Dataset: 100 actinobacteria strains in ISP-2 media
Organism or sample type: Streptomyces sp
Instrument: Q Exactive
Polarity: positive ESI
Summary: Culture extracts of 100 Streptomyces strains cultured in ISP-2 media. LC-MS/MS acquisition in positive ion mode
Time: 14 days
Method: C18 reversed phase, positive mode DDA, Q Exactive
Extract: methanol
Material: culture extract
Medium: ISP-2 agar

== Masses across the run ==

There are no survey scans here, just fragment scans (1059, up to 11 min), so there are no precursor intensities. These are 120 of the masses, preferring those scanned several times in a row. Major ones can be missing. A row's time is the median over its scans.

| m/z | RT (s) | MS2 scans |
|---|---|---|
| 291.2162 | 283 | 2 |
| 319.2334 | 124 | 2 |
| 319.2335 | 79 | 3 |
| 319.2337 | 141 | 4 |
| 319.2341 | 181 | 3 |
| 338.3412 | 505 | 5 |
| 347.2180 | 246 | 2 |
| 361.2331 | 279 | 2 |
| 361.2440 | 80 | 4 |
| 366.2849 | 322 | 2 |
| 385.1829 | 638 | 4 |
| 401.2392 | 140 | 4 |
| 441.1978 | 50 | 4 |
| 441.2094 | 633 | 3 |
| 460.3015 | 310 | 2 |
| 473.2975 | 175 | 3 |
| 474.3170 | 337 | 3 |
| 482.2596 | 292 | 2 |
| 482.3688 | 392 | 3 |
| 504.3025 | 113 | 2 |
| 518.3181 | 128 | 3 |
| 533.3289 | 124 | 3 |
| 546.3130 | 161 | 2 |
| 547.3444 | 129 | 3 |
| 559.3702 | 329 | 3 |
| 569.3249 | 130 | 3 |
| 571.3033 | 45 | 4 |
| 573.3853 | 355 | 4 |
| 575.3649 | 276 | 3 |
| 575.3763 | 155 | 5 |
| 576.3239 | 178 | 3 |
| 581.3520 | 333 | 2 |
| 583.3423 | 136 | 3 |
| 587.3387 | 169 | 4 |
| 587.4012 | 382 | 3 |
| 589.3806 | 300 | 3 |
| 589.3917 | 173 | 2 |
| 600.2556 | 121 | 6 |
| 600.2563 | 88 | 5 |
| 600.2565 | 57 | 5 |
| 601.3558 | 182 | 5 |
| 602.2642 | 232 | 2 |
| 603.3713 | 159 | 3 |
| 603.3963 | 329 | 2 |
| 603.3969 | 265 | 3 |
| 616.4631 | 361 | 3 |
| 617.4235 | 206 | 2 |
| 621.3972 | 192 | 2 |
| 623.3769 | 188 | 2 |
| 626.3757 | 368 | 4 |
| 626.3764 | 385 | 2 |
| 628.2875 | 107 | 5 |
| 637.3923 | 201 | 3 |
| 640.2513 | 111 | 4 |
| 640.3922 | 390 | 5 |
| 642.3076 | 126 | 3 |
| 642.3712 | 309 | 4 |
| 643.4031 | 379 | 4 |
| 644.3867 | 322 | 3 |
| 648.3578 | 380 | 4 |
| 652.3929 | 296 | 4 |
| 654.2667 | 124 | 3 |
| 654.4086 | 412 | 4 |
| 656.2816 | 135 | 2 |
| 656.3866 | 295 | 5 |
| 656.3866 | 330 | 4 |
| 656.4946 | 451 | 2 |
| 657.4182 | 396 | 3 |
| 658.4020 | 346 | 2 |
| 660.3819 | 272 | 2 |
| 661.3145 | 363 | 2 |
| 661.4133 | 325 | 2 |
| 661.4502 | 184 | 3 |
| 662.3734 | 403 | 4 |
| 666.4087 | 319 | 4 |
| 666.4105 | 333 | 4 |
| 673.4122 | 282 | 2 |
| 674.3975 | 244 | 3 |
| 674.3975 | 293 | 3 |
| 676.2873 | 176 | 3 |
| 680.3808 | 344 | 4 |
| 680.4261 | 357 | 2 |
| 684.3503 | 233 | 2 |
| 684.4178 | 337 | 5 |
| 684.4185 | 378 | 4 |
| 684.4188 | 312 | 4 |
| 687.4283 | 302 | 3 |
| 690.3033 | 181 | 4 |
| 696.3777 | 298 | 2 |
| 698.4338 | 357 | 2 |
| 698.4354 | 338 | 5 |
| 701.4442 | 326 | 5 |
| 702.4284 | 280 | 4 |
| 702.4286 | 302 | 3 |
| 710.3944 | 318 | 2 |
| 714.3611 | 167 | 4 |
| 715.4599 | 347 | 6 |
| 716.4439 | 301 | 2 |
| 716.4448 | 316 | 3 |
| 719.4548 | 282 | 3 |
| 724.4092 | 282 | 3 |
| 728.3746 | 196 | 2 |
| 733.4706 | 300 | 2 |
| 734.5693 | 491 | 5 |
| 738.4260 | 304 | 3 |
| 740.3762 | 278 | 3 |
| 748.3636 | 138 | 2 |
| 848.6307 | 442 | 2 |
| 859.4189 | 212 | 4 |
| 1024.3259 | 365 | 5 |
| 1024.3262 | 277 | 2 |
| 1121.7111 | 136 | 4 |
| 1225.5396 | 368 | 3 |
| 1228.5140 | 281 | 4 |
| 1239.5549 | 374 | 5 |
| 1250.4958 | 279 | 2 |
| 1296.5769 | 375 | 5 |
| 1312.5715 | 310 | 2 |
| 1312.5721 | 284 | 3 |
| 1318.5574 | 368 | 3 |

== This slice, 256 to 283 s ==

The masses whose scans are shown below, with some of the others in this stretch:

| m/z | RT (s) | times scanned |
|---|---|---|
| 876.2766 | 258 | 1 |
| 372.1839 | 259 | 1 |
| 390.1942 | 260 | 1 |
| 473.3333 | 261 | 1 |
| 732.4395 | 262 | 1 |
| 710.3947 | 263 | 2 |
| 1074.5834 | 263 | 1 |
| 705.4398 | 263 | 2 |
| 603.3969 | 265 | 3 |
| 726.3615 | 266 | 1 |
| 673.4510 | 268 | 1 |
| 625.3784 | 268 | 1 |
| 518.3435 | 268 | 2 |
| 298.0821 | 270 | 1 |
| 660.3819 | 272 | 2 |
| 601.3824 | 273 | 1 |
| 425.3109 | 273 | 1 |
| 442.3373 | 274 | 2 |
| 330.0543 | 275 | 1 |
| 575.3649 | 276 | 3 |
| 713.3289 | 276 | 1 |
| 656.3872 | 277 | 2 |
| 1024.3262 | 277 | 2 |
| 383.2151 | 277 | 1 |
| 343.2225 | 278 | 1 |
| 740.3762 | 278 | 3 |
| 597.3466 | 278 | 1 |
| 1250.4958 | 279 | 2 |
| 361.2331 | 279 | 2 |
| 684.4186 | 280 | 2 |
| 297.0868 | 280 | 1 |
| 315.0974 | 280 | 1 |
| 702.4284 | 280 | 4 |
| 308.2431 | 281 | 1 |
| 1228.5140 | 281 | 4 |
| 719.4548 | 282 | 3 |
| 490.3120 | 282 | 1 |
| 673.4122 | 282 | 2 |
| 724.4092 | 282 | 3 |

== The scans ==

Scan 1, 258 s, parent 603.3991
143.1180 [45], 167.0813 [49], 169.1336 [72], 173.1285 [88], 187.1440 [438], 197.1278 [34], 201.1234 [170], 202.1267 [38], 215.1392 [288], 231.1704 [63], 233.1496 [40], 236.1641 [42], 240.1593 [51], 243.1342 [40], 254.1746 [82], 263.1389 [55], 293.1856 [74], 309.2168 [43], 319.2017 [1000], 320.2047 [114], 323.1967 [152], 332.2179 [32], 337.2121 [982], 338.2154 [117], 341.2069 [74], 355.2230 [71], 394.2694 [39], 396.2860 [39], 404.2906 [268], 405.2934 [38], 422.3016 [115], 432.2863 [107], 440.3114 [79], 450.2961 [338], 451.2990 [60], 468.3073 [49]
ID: Small ions: 173.1285 C8H17N2O2+, 169.1336 C9H17N2O+. Ranked ion formulas (unconfirmed): C34H55N2O7+, score 0.36. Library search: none.

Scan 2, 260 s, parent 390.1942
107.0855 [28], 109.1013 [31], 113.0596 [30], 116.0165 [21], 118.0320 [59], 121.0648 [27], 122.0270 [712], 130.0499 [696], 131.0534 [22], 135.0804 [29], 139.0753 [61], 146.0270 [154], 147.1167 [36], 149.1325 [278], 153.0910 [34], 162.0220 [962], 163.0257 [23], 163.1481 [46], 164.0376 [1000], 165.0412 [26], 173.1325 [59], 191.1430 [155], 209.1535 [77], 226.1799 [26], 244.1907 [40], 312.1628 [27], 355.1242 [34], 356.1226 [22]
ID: Likely formula C18H31NO6S ([M+H]+, ion C18H32NO6S+). Class: Carboxylic acids and derivatives.
Assigned peaks: 209.1535: C13H21O2+ | 191.1430: C13H19O+ | 173.1325: C13H17+ | 164.0376: C5H10NO3S+ | 163.1481: C12H19+ | 162.0220: C5H8NO3S+ | 149.1325: C11H17+ | 146.0270: C5H8NO2S+ | 139.0753: C8H11O2+ | 130.0499: C5H8NO3+ | 122.0270: C3H8NO2S+ | 118.0320: C4H8NOS+

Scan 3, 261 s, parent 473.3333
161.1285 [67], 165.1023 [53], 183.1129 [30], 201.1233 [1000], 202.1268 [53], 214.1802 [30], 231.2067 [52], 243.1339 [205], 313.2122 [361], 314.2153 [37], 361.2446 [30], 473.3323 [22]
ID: Small ions: 165.1023 C9H13N2O+, 161.1285 C7H17N2O2+. Ranked ion formulas (unconfirmed): C23H45N4O6+, score 0.27. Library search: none.

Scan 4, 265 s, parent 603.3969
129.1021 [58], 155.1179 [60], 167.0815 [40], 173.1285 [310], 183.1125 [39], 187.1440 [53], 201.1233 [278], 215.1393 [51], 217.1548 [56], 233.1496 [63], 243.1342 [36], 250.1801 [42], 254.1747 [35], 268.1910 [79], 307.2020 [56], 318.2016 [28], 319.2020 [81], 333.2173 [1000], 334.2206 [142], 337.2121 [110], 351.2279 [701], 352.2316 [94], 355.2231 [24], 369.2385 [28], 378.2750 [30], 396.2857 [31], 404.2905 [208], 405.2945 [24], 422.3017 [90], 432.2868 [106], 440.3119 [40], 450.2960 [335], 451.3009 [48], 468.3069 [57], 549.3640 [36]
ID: Small ions: 173.1285 C8H17N2O2+, 155.1179 C8H15N2O+. No formula scored well. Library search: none.

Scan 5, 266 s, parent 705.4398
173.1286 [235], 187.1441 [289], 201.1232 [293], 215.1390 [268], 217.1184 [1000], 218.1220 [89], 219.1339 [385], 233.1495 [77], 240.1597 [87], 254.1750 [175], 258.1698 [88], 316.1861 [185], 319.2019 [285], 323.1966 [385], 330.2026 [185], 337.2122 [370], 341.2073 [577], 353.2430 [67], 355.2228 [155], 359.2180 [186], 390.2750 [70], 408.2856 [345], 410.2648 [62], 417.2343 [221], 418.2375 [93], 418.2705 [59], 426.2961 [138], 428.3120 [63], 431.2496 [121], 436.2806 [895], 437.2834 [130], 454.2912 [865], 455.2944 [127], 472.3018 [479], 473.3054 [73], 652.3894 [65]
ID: Small ions: 173.1286 C8H17N2O2+. Ranked ion formulas (unconfirmed): C32H61N6O11+, score 0.14. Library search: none.

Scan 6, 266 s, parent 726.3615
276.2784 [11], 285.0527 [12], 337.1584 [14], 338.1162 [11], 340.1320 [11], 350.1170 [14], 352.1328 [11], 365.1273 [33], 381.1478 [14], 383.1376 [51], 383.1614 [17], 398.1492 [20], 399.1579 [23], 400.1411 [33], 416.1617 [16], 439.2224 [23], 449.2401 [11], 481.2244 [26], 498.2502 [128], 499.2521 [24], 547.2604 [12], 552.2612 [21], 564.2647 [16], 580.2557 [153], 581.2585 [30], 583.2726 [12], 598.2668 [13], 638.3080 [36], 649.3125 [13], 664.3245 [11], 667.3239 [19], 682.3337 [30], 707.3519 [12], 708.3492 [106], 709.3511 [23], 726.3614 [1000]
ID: Precursor loses H2O to 708.3492. No formula scored well. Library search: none.

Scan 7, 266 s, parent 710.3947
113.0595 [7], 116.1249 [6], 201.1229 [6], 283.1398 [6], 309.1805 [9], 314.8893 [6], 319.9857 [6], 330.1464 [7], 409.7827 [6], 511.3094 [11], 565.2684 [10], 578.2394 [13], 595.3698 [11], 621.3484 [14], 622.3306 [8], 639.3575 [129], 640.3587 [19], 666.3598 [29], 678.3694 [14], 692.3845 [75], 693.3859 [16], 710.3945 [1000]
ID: Precursor loses H2O to 692.3845, CH4O to 678.3694. No formula scored well. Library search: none.

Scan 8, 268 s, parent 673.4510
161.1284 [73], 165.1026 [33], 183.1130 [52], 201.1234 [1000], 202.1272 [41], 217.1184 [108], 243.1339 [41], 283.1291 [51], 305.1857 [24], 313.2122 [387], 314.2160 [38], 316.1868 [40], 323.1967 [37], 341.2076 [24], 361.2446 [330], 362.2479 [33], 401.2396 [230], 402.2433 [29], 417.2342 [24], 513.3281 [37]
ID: Best ion formula, uncertain: C32H61N6O9+.
Assigned peaks: 401.2396: C18H33N4O6+ | 361.2446: C16H33N4O5+ | 243.1339: C11H19N2O4+ | 217.1184: C9H17N2O4+ | 183.1130: C9H15N2O2+ | 161.1284: C7H17N2O2+

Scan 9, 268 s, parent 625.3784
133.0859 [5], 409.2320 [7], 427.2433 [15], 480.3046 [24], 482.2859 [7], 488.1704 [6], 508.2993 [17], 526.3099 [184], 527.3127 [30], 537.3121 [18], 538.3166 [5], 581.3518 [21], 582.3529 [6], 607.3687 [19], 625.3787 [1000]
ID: Ion C40H50FN2O3+; neutral C40H49FN2O3, RDBE 17; structure open.
Assigned peaks: 625.3787: precursor | 607.3687: C40H48FN2O2+ | 581.3518: C38H46FN2O2+ | 537.3121: C35H41N2O3+ | 480.3046: C34H39FN+ | 427.2433: C30H32FO+ | 409.2320: C30H30F+

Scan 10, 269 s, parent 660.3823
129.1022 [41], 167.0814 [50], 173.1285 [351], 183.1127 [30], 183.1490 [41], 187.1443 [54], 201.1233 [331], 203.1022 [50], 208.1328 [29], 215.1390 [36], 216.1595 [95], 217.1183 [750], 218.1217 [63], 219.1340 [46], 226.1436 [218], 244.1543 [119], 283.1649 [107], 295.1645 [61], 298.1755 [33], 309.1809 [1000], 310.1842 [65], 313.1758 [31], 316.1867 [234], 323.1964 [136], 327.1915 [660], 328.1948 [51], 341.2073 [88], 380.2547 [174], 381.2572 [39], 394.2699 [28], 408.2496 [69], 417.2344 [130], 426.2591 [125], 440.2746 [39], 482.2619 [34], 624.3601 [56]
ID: Likely formula C30H53N5O11 ([M+H]+, ion C30H54N5O11+).
Assigned peaks: 624.3601: C30H50N5O9+ | 426.2591: C21H36N3O6+ | 408.2496: C21H34N3O5+ | 380.2547: C20H34N3O4+ | 341.2073: C17H29N2O5+ | 327.1915: C16H27N2O5+ | 323.1964: C17H27N2O4+ | 316.1867: C14H26N3O5+ | 309.1809: C16H25N2O4+ | 295.1645: C15H23N2O4+ | 283.1649: C14H23N2O4+ | 244.1543: C12H22NO4+ | 226.1436: C12H20NO3+ | 219.1340: C9H19N2O4+ | 217.1183: C9H17N2O4+ | 216.1595: C11H22NO3+ | 203.1022: C8H15N2O4+ | 187.1443: C9H19N2O2+ | 183.1490: C10H19N2O+ | 173.1285: C8H17N2O2+ | 167.0814: C8H11N2O2+ | 129.1022: C6H13N2O+

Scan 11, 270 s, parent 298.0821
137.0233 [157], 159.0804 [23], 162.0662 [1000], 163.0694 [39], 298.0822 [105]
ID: Likely formula C15H11N3O4 ([M+H]+, ion C15H12N3O4+). Class: Indoles and derivatives.
Assigned peaks: 298.0822: precursor | 162.0662: C8H8N3O+ | 137.0233: C7H5O3+
Candidates for C15H11N3O4 [M+H]+, with the chance of each: 0.10 O=C1Nc2ccccc2C1=NNC(=O)c1ccc(O)cc1O (in silico) | 0.90 not listed

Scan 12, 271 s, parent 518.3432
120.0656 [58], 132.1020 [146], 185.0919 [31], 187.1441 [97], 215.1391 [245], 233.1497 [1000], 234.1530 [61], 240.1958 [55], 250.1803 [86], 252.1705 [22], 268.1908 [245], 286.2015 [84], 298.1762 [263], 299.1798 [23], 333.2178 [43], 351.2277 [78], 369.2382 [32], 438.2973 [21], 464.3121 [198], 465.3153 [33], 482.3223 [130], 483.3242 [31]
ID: Likely formula C25H47N3O8 ([M+H]+, ion C25H48N3O8+).
Assigned peaks: 482.3223: C25H44N3O6+ | 464.3121: C25H42N3O5+ | 298.1762: C14H24N3O4+ | 286.2015: C15H28NO4+ | 268.1908: C15H26NO3+ | 250.1803: C15H24NO2+ | 240.1958: C14H26NO2+ | 233.1497: C10H21N2O4+ | 215.1391: C10H19N2O3+ | 187.1441: C9H19N2O2+ | 132.1020: C6H14NO2+ | 120.0656: C4H10NO3+

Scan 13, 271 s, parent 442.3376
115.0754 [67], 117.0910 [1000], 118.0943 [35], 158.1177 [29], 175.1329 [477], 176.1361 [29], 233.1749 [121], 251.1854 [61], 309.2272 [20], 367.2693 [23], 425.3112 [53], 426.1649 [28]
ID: [M+NH4]+ of C21H44O8, probably PPG (7), CC(O)COC(C)COC(C)COC(C)COC(C)COC(C)COC(C)CO. Class: Organooxygen compounds.
Assigned peaks: 425.3112: C21H45O8+ | 251.1854: C12H27O5+ | 233.1749: C12H25O4+ | 175.1329: C9H19O3+ | 117.0910: C6H13O2+ | 115.0754: C6H11O2+
Candidates for C21H44O8 [M+NH4]+, with the chance of each: 0.75 PPG (7), CC(O)COC(C)COC(C)COC(C)COC(C)COC(C)COC(C)CO | 0.04 CC(O)COCC(C)OCC(C)OCC(C)OCC(C)OCC(C)OCC(C)O | 0.21 not listed

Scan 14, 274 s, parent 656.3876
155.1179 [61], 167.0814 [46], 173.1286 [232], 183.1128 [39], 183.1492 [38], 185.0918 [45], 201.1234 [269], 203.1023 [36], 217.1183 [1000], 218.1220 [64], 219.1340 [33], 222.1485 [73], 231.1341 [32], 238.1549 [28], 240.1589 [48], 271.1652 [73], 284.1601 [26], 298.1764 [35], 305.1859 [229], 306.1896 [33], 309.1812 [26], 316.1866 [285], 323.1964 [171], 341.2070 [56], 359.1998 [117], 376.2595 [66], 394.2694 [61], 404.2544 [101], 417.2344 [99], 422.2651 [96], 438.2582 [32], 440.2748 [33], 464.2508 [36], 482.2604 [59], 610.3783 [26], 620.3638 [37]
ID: Likely formula C31H53N5O10 ([M+H]+, ion C31H54N5O10+).
Assigned peaks: 482.2604: C22H36N5O7+ | 422.2651: C22H36N3O5+ | 417.2344: C18H33N4O7+ | 404.2544: C22H34N3O4+ | 394.2694: C21H36N3O4+ | 376.2595: C21H34N3O3+ | 359.1998: C25H27O2+ | 341.2070: C17H29N2O5+ | 323.1964: C17H27N2O4+ | 316.1866: C14H26N3O5+ | 305.1859: C17H25N2O3+ | 271.1652: C13H23N2O4+ | 240.1589: C13H22NO3+ | 222.1485: C13H20NO2+ | 217.1183: C9H17N2O4+ | 185.0918: C8H13N2O3+ | 173.1286: C8H17N2O2+ | 167.0814: C8H11N2O2+ | 155.1179: C8H15N2O+

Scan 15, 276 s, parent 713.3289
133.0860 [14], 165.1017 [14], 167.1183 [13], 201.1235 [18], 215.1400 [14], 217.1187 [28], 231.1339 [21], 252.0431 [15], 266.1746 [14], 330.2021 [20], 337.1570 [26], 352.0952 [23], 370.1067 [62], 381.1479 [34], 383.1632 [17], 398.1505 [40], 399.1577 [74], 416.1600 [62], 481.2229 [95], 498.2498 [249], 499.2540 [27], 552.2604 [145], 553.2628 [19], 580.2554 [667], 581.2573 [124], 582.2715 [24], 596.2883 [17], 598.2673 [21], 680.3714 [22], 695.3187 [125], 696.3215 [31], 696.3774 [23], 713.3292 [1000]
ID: Precursor loses H2O to 695.3187. Ranked ion formulas (unconfirmed): C37H49N2O12+, score 0.39. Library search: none.

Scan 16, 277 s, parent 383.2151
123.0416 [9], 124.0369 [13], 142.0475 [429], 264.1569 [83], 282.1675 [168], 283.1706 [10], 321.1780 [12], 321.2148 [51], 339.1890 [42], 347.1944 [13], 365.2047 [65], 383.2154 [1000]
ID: Likely formula C17H32N2O6 ([M+Na]+, ion C17H32N2NaO6+). Class: Carboxylic acids and derivatives.
Assigned peaks: 383.2154: precursor | 365.2047: C17H30N2NaO5+ | 339.1890: C15H28N2NaO5+ | 321.2148: C16H30N2NaO3+ | 282.1675: C13H25NNaO4+ | 264.1569: C13H23NNaO3+ | 142.0475: C4H9NNaO3+
Candidates for C17H32N2O6 [M+Na]+, with the chance of each: 0.08 CCCCCCCCC(=O)NC(C(=O)NC(C(=O)O)C(C)O)C(C)O (in silico) | 0.03 CCCCCCCC(O)CC(=O)NC(C)C(=O)NC(C(=O)O)C(C)O (in silico) | 0.89 not listed

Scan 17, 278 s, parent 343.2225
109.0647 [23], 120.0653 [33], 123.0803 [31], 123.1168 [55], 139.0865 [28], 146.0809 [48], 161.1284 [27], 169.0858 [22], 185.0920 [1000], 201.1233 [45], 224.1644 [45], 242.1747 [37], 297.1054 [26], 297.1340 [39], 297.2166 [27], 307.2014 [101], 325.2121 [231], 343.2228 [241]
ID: Likely formula C17H30N2O5 ([M+H]+, ion C17H31N2O5+). Class: Carboxylic acids and derivatives.
Assigned peaks: 343.2228: precursor | 325.2121: C17H29N2O4+ | 307.2014: C17H27N2O3+ | 224.1644: C13H22NO2+ | 185.0920: C8H13N2O3+ | 146.0809: C6H12NO3+ | 123.1168: C9H15+

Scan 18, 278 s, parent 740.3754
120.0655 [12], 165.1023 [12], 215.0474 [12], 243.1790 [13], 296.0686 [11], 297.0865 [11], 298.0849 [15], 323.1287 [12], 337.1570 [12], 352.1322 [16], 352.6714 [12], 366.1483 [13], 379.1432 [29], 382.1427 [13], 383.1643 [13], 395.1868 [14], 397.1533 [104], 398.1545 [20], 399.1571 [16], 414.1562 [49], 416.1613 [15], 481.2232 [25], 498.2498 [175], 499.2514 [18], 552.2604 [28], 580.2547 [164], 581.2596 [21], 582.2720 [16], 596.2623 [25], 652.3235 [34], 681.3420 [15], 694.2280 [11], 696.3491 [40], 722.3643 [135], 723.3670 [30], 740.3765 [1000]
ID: Precursor loses H2O to 722.3643. Ranked ion formulas (unconfirmed): C41H48F2N7O4+, score 0.70; C39H54N3O11+, score 0.22. Top candidate: [M+H]+ of C41H47F2N7O4. If C41H48F2N7O4+: peaks explained: 722.3643 C41H46F2N7O3+, 696.3491 C39H44F2N7O3+, 652.3235 C37H40F2N7O2+, 582.2720 C39H34F2N3+, 552.2604 C32H34N5O4+, 379.1432 C25H19N2O2+, 297.0865 C16H13N2O4+, 215.0474 C9H4FN6+, 165.1023 C9H13N2O+, 120.0655 C4H10NO3+. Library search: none.

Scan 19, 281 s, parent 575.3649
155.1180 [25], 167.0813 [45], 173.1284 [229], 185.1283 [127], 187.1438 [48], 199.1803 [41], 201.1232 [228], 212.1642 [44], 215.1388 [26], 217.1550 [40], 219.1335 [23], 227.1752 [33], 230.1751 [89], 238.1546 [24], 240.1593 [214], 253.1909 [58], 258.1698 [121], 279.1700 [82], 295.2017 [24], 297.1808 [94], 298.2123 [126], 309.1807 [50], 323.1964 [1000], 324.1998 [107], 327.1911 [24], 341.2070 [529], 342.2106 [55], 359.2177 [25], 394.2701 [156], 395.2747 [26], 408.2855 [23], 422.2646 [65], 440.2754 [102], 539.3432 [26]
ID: Likely formula C27H50N4O9 ([M+H]+, ion C27H51N4O9+).
Assigned peaks: 440.2754: C22H38N3O6+ | 394.2701: C21H36N3O4+ | 341.2070: C17H29N2O5+ | 323.1964: C17H27N2O4+ | 309.1807: C16H25N2O4+ | 298.2123: C15H28N3O3+ | 297.1808: C15H25N2O4+ | 279.1700: C15H23N2O3+ | 258.1698: C13H24NO4+ | 253.1909: C14H25N2O2+ | 240.1593: C13H22NO3+ | 230.1751: C12H24NO3+ | 217.1550: C10H21N2O3+ | 212.1642: C12H22NO2+ | 199.1803: C11H23N2O+ | 187.1438: C9H19N2O2+ | 185.1283: C9H17N2O2+ | 173.1284: C8H17N2O2+ | 167.0813: C8H11N2O2+

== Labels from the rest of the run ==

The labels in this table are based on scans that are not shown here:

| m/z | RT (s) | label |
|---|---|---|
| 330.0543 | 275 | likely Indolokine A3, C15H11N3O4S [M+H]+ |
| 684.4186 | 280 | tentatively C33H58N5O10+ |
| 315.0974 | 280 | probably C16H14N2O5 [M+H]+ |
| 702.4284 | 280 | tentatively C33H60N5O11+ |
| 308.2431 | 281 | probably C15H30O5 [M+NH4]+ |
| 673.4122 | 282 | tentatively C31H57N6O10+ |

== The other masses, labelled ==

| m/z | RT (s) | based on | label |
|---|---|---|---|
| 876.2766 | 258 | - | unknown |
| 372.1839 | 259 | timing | probably [M+H-H2O]+ of the molecule that gives 390.1942 (C18H31NO6S) |
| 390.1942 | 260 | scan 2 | probably C18H31NO6S [M+H]+ |
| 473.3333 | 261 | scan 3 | unknown |
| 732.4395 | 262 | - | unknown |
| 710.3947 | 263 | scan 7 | unknown |
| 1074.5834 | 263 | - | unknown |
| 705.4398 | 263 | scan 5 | unknown |
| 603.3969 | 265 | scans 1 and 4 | unknown |
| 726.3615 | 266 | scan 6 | unknown |
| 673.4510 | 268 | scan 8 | tentatively C32H61N6O9+ |
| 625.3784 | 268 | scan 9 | C40H50FN2O3+ |
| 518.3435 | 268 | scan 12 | probably C25H47N3O8 [M+H]+ |
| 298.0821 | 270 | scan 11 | probably C15H11N3O4 [M+H]+ |
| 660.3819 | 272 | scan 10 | probably C30H53N5O11 [M+H]+ |
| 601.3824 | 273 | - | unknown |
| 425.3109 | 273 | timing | probably [M+H]+ of the molecule that gives 442.3373 (likely PPG (7)), usually a lab contaminant |
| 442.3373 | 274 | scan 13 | likely PPG (7), C21H44O8 [M+NH4]+, usually a lab contaminant |
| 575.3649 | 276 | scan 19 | probably C27H50N4O9 [M+H]+ |
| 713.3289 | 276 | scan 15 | unknown |
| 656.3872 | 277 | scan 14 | probably C31H53N5O10 [M+H]+ |
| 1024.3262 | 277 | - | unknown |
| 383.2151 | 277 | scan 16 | probably C17H32N2O6 [M+Na]+ |
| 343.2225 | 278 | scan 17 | probably C17H30N2O5 [M+H]+ |
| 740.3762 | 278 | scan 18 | unknown |
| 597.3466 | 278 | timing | probably [M+Na]+ of the molecule that gives 575.3649 (C27H50N4O9) |
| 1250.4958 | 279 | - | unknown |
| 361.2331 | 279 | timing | probably [M+H]+ of the molecule that gives 383.2151 (C17H32N2O6) |
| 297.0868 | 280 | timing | probably [M+H-H2O]+ of the molecule that gives 315.0974 (C16H14N2O5) |
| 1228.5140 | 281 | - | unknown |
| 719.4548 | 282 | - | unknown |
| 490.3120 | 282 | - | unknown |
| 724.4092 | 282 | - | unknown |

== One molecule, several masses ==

- At 260 s, 2 masses probably come from one molecule, C18H31NO6S: 390.1942 [M+H]+ and 372.1839 [M+H-H2O]+.
- At 274 s, 2 masses probably come from one molecule, likely PPG (7) (C21H44O8), usually a lab contaminant: 442.3373 [M+NH4]+ and 425.3109 [M+H]+.
- At 276 s, 2 masses probably come from one molecule, C27H50N4O9: 575.3649 [M+H]+ and 597.3466 [M+Na]+.
- At 277 s, 2 masses probably come from one molecule, C17H32N2O6: 383.2151 [M+Na]+ and 361.2331 [M+H]+.
- At 280 s, 2 masses probably come from one molecule, C16H14N2O5: 315.0974 [M+H]+ and 297.0868 [M+H-H2O]+.